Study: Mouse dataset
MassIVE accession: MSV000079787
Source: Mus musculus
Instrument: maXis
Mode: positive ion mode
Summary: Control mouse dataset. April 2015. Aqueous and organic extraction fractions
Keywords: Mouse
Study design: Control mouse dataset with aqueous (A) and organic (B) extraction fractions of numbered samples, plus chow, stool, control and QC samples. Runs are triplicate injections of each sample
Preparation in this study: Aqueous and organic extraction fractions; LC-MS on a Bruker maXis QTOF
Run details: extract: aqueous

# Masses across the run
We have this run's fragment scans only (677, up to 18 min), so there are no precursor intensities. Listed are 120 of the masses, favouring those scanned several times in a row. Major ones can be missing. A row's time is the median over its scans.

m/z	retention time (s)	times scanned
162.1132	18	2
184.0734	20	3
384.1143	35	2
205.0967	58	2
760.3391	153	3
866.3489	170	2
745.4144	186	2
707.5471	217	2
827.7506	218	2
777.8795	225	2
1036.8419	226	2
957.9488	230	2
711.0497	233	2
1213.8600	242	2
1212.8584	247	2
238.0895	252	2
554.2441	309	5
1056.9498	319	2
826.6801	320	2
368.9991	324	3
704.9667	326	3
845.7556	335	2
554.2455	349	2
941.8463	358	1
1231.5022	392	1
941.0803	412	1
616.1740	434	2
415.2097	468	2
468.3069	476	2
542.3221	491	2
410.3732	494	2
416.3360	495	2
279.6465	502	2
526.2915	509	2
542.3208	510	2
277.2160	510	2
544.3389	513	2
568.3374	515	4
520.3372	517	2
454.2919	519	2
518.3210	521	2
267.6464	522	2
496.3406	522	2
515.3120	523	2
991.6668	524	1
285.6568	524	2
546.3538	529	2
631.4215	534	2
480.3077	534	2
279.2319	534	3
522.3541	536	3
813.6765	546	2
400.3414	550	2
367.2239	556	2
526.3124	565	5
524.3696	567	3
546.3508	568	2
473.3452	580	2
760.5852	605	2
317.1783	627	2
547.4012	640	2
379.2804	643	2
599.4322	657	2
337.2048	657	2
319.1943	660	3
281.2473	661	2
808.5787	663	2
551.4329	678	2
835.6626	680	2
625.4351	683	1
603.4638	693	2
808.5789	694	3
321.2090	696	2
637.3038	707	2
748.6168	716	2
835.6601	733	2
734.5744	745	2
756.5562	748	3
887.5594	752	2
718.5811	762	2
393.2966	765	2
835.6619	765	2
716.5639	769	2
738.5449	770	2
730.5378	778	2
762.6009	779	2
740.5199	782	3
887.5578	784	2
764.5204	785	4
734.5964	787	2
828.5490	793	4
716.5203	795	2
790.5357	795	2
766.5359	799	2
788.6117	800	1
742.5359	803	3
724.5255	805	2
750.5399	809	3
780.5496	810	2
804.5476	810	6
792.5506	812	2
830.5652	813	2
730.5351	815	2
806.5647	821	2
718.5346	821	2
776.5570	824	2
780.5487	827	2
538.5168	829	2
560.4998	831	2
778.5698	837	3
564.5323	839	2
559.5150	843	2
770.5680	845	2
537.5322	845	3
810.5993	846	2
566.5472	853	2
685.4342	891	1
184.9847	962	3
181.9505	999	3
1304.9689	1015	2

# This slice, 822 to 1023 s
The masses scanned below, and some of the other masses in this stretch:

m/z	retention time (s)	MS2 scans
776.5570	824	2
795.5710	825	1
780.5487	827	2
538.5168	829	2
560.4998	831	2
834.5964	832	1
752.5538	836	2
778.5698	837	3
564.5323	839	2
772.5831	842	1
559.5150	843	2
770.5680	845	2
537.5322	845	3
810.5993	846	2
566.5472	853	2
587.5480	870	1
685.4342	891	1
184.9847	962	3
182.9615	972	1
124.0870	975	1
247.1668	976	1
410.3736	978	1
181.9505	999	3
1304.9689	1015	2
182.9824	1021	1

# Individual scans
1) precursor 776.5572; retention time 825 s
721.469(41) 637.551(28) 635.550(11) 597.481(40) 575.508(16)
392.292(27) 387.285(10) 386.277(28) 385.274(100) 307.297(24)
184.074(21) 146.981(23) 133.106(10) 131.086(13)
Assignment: C45H79NO7P+; most likely C45H78NO7P as [M+H]+. No structure assigned. (p = 0.97). Class: Glycerophospholipids.
Peaks:
  637.551: C43H73O3+ loss of C2H6NO4P
  635.550: C40H76O3P+ loss of C5H3NO4
  387.285: C25H39O3+
  385.274: C25H37O3+
  307.297: C21H39O+
  131.086: C10H11+

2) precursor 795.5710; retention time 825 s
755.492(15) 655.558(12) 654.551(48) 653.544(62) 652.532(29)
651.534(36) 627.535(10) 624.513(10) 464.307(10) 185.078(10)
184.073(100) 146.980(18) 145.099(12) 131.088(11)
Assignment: Ion formula probably C45H81NO8P+. The selected precursor is its M+1 isotope peak. (p = 0.78)

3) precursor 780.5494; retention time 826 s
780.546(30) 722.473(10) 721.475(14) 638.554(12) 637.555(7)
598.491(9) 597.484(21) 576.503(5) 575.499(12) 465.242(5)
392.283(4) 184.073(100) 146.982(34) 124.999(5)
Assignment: Ion formula probably C42H80NNaO8P+. (p = 0.62). Class: Glycerophospholipids.
Peaks:
  780.546: C42H80NNaO8P+ (precursor)
  722.473: C38H70NNaO8P+ loss of C4H10
  721.475: C39H71NaO8P+ loss of C3H9N
  146.982: C2H5NaO4P+

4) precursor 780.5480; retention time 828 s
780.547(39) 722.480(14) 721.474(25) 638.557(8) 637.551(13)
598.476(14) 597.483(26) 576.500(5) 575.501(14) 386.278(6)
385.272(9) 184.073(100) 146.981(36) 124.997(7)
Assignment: Ion formula probably C42H80NNaO8P+. (p = 0.62).
Peaks:
  780.547: C42H80NNaO8P+ (precursor)
  722.480: C39H72NaO8P+•
  721.474: C39H71NaO8P+ loss of C3H9N
  146.981: C2H5NaO4P+

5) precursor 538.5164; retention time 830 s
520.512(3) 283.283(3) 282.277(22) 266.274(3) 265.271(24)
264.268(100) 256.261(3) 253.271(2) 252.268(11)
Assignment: Lipid: Cer 18:1;O2/16:0 (C34H67NO3, [M+H]+).
Peaks:
  282.277: C18H36NO+
  264.268: C18H34N+
  252.268: C17H34N+

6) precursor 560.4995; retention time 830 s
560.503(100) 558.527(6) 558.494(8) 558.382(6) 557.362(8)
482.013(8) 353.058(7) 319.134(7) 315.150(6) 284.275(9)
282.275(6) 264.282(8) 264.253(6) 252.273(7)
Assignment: Elutes with scan 5, and together they fit one molecule, C34H67NO3, as [M+H]+ there and [M+Na]+ here. Without that clue: Ion formula probably C36H66NO3+. A better scan would help confirm this.

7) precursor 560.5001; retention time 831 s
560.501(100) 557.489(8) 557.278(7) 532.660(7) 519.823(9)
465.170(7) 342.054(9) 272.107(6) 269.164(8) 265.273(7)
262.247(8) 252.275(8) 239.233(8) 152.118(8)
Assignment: Appears at about the same time as scan 5, and together they fit one molecule, C34H67NO3, as [M+H]+ there and [M+Na]+ here. Without that clue: Ion formula probably C36H66NO3+. A better scan would help confirm this.

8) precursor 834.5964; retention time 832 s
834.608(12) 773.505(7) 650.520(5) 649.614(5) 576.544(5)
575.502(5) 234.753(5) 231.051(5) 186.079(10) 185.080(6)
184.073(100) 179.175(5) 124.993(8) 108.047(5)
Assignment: C48H85NO8P+; most likely C48H84NO8P as [M+H]+. No structure assigned. (p = 0.79). Class: Glycerophospholipids.
Peaks:
  575.502: C37H67O4+
  185.080: C9H13O4+
  184.073: C5H15NO4P+

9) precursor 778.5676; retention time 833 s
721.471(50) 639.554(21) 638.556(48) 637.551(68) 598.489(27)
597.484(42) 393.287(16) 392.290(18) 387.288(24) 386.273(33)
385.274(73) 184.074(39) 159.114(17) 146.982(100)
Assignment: Ion formula probably C45H81NO7P+. A better scan would help confirm this. (p = 0.69).
Peaks:
  638.556: C39H77NO3P+ loss of C6H4O4
  598.489: C35H69NO4P+ loss of C10H12O3
  393.287: C23H39NO4+•
  387.288: C25H39O3+
  385.274: C25H37O3+

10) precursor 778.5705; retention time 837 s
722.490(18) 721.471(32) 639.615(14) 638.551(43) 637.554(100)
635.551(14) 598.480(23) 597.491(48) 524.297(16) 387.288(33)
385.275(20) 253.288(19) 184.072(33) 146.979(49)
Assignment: Ion formula probably C45H81NO7P+. (p = 0.65).
Peaks:
  638.551: C42H72NO3+ loss of C3H9O4P
  637.554: C43H73O3+ loss of C2H8NO4P
  635.551: C40H76O3P+ loss of C5H5NO4
  387.288: C25H39O3+
  253.288: C18H37+
  184.072: C5H15NO4P+

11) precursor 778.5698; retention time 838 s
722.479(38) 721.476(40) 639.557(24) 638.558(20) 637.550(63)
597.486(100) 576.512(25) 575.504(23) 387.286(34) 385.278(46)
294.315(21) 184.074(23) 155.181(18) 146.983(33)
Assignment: Ion formula probably C45H81NO7P+. (p = 0.87). Class: Glycerophospholipids. A better scan would help confirm this.
Peaks:
  638.558: C39H77NO3P+ loss of C6H4O4
  387.286: C25H39O3+
  294.315: C20H40N+
  146.983: C4H4O4P+

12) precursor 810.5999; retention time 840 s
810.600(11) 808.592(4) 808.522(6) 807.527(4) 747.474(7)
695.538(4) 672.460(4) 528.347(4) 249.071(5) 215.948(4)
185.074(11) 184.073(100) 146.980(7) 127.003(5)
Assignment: Likely the lipid PC 38:4 (C46H84NO8P, [M+H]+). (p = 0.76).
Peaks:
  810.600: C46H85NO8P+ (precursor)
  672.460: C36H67NO8P+ loss of C10H18
  528.347: C28H51NO6P+
  249.071: C6H18O8P+
  184.073: C5H15NO4P+
  127.003: C5H3O4+

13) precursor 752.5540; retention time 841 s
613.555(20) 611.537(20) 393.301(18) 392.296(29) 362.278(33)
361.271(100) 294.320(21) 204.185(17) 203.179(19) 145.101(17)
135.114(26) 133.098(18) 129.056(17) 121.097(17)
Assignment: Tentatively the lipid PE O-38:5 (C43H78NO7P, [M+H]+). (p = 0.54).
Peaks:
  613.555: C41H73O3+ loss of C2H6NO4P
  611.537: C41H71O3+ loss of C2H8NO4P
  362.278: C19H41NO3P+
  361.271: C23H37O3+
  203.179: C15H23+
  145.101: C11H13+
  129.056: C9H7N+•

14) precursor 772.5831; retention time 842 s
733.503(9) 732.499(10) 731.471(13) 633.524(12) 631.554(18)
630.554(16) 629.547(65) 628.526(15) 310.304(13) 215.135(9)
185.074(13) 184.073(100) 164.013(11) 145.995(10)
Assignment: Ion formula probably C43H83NO8P+. (p = 0.80).
Peaks:
  630.554: C37H77NO4P+ loss of C6H6O4
  629.547: C41H73O4+
  628.526: C40H70NO4+
  184.073: C5H15NO4P+

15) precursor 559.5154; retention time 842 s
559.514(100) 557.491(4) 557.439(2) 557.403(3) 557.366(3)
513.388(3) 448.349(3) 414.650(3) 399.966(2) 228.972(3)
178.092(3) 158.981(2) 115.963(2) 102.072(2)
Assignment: Ion formula probably C34H68N2NaO2+. This ion alone may not settle the call.

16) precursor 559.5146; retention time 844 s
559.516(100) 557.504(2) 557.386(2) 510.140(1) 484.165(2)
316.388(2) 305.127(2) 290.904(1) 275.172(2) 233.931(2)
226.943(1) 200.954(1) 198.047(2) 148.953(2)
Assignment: Ion formula probably C34H68N2NaO2+. This ion alone may not settle the call.

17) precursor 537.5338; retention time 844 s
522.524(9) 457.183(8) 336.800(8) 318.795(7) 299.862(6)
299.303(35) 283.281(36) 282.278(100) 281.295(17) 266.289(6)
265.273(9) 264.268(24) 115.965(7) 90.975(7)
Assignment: C34H69N2O2+; most likely C34H68N2O2 as [M+H]+. No structure assigned. (p = 0.71).
Peaks:
  299.303: C18H39N2O+
  282.278: C18H36NO+
  281.295: C18H37N2+
  264.268: C18H34N+
Candidates for C34H68N2O2 [M+H]+, with the chance of each:
  N-[2-(hexadecanoylamino)ethyl]hexadecanamide, CCCCCCCCCCCCCCCC(=O)NCCNC(=O)CCCCCCCCCCCCCCC, p=34%
  2-hexyl-N-[2-(2-hexyldecanoylamino)ethyl]decanamide, CCCCCCCCC(CCCCCC)C(=O)NCCNC(=O)C(CCCCCC)CCCCCCCC, p=4%
  none of these, p=62%

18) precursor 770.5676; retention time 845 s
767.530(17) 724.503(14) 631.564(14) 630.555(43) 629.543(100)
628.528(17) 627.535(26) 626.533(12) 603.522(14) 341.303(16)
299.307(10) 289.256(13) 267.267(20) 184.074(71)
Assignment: Ion formula C43H81NO8P+; adduct and structure open. (p = 0.98). Class: Glycerophospholipids.
Peaks:
  724.503: C41H73O8P+•
  631.564: C41H75O4+ loss of C2H6NO4P
  630.555: C37H77NO4P+ loss of C6H4O4
  628.528: C40H70NO4+
  627.535: C41H71O4+
  341.303: C21H41O3+
  267.267: C18H35O+

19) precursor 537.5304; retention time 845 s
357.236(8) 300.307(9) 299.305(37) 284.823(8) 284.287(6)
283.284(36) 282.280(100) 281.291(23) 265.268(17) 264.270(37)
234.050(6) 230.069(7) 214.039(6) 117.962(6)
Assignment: Ion formula probably C34H69N2O2+. A better scan would help confirm this. (p = 0.75).
Peaks:
  299.305: C18H39N2O+
  282.280: C18H36NO+
Candidates for C34H68N2O2 [M+H]+, with the chance of each:
  N-[2-(hexadecanoylamino)ethyl]hexadecanamide, CCCCCCCCCCCCCCCC(=O)NCCNC(=O)CCCCCCCCCCCCCCC, p=22%
  2-hexyl-N-[2-(2-hexyldecanoylamino)ethyl]decanamide, CCCCCCCCC(CCCCCC)C(=O)NCCNC(=O)C(CCCCCC)CCCCCCCC, p=3%
  none of these, p=75%

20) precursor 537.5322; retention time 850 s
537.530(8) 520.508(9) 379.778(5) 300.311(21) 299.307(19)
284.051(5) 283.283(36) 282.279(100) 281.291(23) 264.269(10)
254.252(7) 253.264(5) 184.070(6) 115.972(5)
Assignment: Tentatively N-[2-(hexadecanoylamino)ethyl]hexadecanamide, CCCCCCCCCCCCCCCC(=O)NCCNC(=O)CCCCCCCCCCCCCCC or a related isomer (C34H68N2O2, [M+H]+). (p = 0.61).
Peaks:
  537.530: C34H69N2O2+ (precursor)
  520.508: C34H66NO2+ loss of NH3
  299.307: C18H39N2O+
  282.279: C18H36NO+
  264.269: C18H34N+
  253.264: C16H33N2+

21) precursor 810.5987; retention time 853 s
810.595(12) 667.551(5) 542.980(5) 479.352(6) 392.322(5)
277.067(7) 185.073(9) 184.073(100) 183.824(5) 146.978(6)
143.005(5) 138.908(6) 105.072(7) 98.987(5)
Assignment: Likely the lipid PC 38:4 (C46H84NO8P, [M+H]+). (p = 0.76).
Peaks:
  810.595: C46H85NO8P+ (precursor)
  184.073: C5H15NO4P+

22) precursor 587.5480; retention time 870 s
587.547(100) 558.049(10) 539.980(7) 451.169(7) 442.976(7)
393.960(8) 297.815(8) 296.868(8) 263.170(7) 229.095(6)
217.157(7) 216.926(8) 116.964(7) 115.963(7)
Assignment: Ion formula probably C36H72N2NaO2+. This ion alone may not settle the call.

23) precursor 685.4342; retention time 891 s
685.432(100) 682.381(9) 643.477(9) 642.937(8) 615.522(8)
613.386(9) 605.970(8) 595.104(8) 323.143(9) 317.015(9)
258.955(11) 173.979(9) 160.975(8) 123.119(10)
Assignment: Ion formula probably C42H63NaO4P+. This ion alone may not settle the call.

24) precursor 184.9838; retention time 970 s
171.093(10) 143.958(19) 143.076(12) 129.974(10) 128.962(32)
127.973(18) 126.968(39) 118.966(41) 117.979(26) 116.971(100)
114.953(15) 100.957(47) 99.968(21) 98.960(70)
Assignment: Reads as inorganic or metal-containing ion. (p = 0.80)

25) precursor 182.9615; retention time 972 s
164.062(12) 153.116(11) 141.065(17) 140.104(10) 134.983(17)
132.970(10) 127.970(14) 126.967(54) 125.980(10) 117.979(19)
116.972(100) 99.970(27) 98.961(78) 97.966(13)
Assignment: Reads as inorganic or metal-containing ion. (p = 0.80)

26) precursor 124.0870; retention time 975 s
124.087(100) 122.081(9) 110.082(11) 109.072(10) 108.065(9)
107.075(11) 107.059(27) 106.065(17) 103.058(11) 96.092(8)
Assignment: C6H10N3+; most likely C6H9N3 as [M+H]+. No structure assigned.

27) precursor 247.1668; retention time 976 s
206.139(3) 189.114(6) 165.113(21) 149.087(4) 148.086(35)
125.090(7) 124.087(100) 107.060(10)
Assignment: Comes out with scan 26, and the two masses fit one molecule, C6H9N3, as [M+H]+ there and [2M+H]+ here. That would make the ion C12H19N6+.
Peaks:
  189.114: C10H13N4+ loss of C2H6N2
  165.113: C8H13N4+ loss of C4H6N2
  148.086: C8H10N3+ loss of C4H9N3
  124.087: C6H10N3+ loss of C6H9N3
  107.060: C6H7N2+ loss of C6H12N4

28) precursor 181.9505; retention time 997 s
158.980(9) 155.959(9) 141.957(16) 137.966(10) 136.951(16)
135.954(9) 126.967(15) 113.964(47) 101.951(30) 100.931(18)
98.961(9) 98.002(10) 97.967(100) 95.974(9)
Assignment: Reads as inorganic or metal-containing ion. A better scan would help confirm this. (p = 0.78)

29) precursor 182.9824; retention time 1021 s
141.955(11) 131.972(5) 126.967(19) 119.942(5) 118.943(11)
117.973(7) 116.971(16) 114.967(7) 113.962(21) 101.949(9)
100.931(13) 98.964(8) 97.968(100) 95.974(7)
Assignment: Reads as inorganic or metal-containing ion. (p = 0.80)

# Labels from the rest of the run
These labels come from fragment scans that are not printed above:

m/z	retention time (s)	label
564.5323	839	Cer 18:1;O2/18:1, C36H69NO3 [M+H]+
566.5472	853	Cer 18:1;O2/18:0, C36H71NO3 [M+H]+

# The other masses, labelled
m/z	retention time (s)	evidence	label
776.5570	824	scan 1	probably C45H78NO7P [M+H]+
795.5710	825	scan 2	perhaps an isotope peak of C45H81NO8P+
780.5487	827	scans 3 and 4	tentatively C42H80NNaO8P+
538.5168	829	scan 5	Cer 18:1;O2/16:0, C34H67NO3 [M+H]+
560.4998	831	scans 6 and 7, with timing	tentatively C36H66NO3+, though it may just be [M+Na]+ of the molecule that gives 538.5168 (Cer 18:1;O2/16:0)
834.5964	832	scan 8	probably C48H84NO8P [M+H]+
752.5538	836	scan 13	tentatively PE O-38:5, C43H78NO7P [M+H]+
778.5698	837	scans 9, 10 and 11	tentatively C45H81NO7P+
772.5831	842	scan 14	tentatively C43H83NO8P+
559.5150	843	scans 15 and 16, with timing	probably [M+Na]+ of the molecule that gives 537.5322 (tentatively N-[2-(hexadecanoylamino)ethyl]hexadecanamide or an isomer), usually a lab contaminant
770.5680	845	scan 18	C43H81NO8P+
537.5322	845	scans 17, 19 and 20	tentatively N-[2-(hexadecanoylamino)ethyl]hexadecanamide or an isomer, C34H68N2O2 [M+H]+, usually a lab contaminant
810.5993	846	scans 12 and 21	likely PC 38:4, C46H84NO8P [M+H]+
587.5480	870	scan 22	tentatively C36H72N2NaO2+
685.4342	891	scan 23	tentatively C42H63NaO4P+
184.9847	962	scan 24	probably an inorganic or metal-containing ion
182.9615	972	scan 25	probably an inorganic or metal-containing ion
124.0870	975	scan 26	probably C6H9N3 [M+H]+
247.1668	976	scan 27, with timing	probably [2M+H]+ of the molecule that gives 124.0870 (C6H9N3)
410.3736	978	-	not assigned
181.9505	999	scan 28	probably an inorganic or metal-containing ion
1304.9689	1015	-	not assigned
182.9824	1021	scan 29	probably an inorganic or metal-containing ion

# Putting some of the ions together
- At 845 s, 2 masses probably come from one molecule, tentatively N-[2-(hexadecanoylamino)ethyl]hexadecanamide or an isomer (C34H68N2O2), usually a lab contaminant: 537.5322 [M+H]+ and 559.5150 [M+Na]+.
- At 975 s, 2 masses probably come from one molecule, C6H9N3: 124.0870 [M+H]+ and 247.1668 [2M+H]+.